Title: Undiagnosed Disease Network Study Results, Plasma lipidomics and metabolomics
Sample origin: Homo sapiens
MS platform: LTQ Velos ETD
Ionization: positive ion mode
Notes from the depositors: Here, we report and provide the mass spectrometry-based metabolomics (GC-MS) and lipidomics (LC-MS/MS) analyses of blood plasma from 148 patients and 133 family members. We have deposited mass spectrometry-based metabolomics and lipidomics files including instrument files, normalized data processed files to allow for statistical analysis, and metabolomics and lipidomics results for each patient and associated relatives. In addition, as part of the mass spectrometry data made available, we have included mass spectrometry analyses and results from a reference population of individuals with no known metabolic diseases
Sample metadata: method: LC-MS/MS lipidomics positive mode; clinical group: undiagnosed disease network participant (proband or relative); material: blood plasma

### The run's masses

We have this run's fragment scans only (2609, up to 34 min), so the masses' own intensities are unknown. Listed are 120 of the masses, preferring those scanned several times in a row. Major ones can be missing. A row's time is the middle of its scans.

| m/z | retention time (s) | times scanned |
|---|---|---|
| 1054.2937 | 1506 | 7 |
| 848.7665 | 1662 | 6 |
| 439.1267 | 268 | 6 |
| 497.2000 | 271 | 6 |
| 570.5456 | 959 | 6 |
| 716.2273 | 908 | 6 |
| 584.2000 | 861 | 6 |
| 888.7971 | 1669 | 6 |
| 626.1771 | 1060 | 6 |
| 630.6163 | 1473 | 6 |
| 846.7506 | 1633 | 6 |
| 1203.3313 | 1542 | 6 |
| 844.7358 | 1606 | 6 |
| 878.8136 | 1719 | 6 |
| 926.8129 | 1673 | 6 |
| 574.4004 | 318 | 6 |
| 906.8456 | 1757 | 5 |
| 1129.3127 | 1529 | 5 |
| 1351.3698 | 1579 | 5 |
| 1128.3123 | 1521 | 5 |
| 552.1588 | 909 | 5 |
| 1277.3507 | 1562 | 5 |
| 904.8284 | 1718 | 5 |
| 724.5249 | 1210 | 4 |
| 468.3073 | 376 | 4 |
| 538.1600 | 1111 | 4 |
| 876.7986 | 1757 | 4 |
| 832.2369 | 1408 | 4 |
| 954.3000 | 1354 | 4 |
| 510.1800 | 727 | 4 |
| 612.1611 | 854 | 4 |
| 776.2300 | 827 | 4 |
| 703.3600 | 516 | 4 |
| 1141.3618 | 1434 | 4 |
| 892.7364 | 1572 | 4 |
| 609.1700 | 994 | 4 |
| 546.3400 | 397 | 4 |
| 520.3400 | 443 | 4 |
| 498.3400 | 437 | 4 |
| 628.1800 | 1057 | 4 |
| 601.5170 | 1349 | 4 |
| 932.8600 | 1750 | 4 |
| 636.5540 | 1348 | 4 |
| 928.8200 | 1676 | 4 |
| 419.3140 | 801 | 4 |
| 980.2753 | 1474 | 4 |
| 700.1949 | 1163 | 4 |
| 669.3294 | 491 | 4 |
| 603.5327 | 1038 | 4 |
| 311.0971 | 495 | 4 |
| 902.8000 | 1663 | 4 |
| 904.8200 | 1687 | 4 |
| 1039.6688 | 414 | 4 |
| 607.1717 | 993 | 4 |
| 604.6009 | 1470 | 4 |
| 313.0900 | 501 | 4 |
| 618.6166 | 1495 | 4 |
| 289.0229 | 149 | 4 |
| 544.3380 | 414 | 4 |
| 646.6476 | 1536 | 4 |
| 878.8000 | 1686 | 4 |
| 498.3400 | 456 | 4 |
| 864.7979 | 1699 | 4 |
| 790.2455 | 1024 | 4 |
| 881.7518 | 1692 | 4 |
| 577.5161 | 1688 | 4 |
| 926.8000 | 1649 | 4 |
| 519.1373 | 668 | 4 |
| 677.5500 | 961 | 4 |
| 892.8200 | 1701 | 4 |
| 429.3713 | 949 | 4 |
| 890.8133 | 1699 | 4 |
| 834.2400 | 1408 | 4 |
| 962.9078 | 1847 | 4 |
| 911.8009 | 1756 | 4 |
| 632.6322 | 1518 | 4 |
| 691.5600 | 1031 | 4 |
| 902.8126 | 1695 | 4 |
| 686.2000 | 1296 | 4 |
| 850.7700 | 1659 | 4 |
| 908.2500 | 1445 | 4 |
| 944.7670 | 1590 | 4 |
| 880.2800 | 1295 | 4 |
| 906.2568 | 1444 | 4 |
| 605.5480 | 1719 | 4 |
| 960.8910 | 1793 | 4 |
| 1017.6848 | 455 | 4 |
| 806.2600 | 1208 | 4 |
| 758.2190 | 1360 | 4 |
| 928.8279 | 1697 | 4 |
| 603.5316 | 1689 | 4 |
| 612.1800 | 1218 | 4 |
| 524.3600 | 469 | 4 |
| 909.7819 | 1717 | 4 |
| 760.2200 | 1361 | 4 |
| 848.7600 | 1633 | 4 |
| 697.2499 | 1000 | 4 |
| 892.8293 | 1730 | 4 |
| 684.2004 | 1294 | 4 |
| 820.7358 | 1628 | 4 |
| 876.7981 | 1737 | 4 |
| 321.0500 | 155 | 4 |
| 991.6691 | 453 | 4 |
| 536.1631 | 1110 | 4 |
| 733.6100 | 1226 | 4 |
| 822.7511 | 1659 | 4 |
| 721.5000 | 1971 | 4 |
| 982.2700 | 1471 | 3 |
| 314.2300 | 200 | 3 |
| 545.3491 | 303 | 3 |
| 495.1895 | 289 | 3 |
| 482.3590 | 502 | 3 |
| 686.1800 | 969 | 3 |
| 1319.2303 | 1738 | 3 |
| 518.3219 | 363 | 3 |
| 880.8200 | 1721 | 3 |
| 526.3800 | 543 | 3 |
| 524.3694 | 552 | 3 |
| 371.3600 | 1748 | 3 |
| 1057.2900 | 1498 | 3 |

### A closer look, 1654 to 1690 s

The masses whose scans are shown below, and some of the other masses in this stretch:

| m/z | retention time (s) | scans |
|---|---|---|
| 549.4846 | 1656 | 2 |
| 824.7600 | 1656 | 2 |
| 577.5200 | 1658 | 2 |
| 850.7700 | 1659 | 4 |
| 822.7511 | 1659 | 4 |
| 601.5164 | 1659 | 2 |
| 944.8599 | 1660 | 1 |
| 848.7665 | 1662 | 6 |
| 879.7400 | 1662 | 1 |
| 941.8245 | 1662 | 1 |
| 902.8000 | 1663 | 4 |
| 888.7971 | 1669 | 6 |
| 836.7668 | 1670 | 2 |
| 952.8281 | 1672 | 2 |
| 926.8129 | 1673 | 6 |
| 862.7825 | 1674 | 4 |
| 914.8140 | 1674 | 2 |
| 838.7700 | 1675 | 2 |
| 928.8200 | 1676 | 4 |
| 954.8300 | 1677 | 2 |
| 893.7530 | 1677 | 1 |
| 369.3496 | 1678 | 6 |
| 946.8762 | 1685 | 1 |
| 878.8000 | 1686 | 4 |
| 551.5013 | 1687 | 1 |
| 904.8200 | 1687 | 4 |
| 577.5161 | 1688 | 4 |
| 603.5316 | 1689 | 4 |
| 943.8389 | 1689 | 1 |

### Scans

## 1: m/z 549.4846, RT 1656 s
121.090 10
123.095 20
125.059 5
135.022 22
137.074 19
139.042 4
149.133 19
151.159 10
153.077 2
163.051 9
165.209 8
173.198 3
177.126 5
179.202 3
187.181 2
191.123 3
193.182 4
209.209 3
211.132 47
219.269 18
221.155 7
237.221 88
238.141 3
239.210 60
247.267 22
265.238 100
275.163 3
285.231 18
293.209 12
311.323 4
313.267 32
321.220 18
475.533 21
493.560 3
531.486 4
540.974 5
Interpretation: Ion formula C35H65O4+; adduct and structure open. A better scan would help confirm this.

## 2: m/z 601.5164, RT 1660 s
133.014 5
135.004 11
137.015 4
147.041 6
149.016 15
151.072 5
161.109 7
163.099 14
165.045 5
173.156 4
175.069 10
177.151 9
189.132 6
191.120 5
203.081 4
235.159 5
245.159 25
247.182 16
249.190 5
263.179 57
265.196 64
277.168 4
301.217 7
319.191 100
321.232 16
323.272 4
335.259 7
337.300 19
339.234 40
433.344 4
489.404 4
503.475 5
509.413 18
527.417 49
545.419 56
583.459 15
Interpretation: Best ion formula, uncertain: C39H69O4+. A better scan would help confirm this. Much of the strong signal is not assigned to this ion.

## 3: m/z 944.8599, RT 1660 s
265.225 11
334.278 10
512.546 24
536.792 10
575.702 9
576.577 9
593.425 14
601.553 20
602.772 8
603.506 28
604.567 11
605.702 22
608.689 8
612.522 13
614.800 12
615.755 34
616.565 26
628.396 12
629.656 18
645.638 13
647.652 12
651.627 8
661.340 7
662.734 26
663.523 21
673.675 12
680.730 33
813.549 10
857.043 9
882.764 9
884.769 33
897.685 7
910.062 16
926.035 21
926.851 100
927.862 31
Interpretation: Ion formula C60H114NO6+; adduct and structure open.

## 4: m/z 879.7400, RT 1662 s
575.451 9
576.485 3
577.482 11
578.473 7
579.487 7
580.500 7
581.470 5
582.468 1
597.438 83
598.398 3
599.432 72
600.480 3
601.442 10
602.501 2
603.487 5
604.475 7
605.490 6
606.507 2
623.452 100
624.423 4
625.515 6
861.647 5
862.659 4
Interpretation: Ion formula C55H100NaO6+; adduct and structure open. A better scan would help confirm this.

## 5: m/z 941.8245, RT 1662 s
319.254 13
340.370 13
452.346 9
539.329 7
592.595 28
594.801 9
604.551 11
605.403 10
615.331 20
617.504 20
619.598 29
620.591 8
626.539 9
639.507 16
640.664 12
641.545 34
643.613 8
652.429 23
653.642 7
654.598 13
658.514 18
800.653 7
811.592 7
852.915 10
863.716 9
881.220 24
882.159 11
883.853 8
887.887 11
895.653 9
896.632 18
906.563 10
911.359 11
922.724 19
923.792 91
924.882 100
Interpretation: Ion formula C59H109N2O6+; adduct and structure open. Another ion of the same compound would help confirm this.

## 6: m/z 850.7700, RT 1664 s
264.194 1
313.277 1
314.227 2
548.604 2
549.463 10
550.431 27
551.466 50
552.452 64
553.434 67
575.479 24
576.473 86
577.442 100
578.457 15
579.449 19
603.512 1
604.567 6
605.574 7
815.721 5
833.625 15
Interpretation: Best ion formula, uncertain: C53H102NO6+. What was isolated is the M+2 isotope of that ion.

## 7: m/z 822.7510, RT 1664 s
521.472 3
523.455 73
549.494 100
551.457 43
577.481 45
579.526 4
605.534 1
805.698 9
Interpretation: Best ion formula, uncertain: C51H100NO6+.

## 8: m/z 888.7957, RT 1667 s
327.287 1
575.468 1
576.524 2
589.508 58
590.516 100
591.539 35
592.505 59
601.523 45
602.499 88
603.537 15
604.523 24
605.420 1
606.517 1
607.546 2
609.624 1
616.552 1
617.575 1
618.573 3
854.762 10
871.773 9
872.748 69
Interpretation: Ion formula C56H106NO6+; adduct and structure open.

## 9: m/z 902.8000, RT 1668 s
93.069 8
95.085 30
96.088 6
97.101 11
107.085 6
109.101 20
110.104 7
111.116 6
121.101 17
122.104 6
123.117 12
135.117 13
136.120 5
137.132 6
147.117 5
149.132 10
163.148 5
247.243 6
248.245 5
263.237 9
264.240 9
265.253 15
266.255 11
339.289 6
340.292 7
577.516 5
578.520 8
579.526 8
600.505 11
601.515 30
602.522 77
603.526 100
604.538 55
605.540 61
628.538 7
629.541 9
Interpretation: By mass alone: 163.148 C12H19+, 149.132 C11H17+, 137.132 C10H17+, 135.117 C10H15+, 123.117 C9H15+, 121.101 C9H13+, 111.116 C8H15+, 109.101 C8H13+, 107.085 C8H11+, 97.101 C7H13+, 95.085 C7H11+, 93.069 C7H9+. No formula scored well. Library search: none.

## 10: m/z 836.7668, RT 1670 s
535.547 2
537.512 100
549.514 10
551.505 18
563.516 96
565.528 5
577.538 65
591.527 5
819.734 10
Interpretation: Ion formula C52H102NO6+; adduct and structure open. A better scan would help confirm this.

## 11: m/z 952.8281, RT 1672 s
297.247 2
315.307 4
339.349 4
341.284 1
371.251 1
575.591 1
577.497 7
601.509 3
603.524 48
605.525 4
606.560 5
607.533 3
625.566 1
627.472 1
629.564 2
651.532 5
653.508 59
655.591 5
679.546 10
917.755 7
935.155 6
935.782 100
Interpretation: Ion formula C61H110NO6+; adduct and structure open. A better scan would help confirm this. Much of the strong signal is not assigned to this ion.

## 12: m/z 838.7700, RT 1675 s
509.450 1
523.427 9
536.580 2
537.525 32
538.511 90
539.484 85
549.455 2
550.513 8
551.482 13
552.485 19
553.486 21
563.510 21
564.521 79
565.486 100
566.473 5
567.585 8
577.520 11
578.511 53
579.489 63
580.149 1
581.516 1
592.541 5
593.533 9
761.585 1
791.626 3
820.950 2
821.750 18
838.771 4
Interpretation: Best ion formula, uncertain: C52H102NO6+. What was isolated is the M+2 isotope of that ion.

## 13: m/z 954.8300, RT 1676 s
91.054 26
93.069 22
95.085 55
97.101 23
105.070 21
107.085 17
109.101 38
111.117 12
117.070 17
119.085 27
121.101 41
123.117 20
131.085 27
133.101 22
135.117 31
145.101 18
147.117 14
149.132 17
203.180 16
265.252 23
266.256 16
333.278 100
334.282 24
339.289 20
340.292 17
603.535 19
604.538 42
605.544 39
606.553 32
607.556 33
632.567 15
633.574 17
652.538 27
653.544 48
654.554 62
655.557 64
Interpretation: By mass alone: 149.132 C11H17+, 147.117 C11H15+, 145.101 C11H13+, 135.117 C10H15+, 133.101 C10H13+, 131.085 C10H11+, 123.117 C9H15+, 121.101 C9H13+, 119.085 C9H11+, 117.070 C9H9+, 111.117 C8H15+, 109.101 C8H13+, 107.085 C8H11+, 105.070 C8H9+, 97.101 C7H13+, 95.085 C7H11+, 93.069 C7H9+, 91.054 C7H7+. No formula scored well. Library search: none.

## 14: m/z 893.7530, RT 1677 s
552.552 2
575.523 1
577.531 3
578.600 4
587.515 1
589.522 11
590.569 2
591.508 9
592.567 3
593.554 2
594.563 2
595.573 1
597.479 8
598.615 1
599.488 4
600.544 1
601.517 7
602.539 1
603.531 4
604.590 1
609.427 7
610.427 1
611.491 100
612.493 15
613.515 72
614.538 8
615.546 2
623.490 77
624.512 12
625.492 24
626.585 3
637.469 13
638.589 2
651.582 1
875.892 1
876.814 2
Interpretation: Ion formula C56H102NaO6+; adduct and structure open. A better scan would help confirm this.

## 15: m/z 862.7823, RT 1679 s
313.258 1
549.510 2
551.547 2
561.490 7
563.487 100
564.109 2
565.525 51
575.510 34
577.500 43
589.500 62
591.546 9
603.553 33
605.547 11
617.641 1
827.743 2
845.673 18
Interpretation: Ion formula C54H104NO6+; adduct and structure open.

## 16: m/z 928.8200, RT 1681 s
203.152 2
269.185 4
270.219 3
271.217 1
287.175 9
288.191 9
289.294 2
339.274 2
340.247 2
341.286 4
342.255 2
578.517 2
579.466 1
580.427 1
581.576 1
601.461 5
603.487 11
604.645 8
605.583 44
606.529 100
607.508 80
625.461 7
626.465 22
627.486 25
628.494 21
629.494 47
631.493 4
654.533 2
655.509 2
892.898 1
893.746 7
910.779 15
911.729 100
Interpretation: Ion formula C59H108NO6+; adduct and structure open. What was isolated is the M+2 isotope of that ion.

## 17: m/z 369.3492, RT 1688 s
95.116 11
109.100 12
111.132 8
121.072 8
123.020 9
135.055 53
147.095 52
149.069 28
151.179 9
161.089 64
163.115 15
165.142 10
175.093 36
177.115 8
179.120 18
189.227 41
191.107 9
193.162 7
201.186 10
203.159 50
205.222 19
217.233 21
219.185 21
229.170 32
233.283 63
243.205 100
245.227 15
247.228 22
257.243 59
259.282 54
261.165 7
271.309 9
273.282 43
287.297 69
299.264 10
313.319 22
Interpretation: Ion formula C27H45+; adduct and structure open. A better scan would help confirm this. Much of the strong signal is not assigned to this ion.

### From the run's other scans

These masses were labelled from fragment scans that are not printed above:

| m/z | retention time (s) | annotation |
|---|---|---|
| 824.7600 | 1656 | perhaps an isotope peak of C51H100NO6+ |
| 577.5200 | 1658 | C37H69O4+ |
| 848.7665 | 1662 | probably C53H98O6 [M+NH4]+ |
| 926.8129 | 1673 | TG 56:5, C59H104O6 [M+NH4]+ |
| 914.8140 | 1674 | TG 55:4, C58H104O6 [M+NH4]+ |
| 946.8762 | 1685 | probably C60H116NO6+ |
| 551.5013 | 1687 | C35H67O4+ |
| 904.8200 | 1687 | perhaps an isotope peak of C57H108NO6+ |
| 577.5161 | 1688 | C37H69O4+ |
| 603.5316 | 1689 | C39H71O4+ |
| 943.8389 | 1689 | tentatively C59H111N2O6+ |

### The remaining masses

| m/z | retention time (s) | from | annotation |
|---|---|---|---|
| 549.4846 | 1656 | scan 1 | probably C35H65O4+ |
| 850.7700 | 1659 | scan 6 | perhaps an isotope peak of C53H102NO6+ |
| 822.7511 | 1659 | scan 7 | tentatively C51H100NO6+ |
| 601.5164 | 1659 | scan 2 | tentatively C39H69O4+ (the spectrum may be mixed) |
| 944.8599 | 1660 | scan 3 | probably C60H114NO6+ |
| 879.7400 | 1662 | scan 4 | probably C55H100NaO6+ |
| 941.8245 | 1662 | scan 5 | probably C59H109N2O6+ |
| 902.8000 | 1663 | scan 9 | unassigned |
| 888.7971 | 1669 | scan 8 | probably C56H106NO6+ |
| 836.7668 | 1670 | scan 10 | probably C52H102NO6+ |
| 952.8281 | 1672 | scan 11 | probably C61H110NO6+ (the spectrum may be mixed) |
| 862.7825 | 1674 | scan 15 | probably C54H104NO6+ |
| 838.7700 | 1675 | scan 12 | perhaps an isotope peak of C52H102NO6+ |
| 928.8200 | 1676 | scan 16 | perhaps an isotope peak of C59H108NO6+ |
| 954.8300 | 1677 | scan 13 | unassigned |
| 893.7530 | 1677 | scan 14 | probably C56H102NaO6+ |
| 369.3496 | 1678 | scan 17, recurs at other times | probably C27H45+ (the spectrum may be mixed) (perhaps background, or a peak's tail) |
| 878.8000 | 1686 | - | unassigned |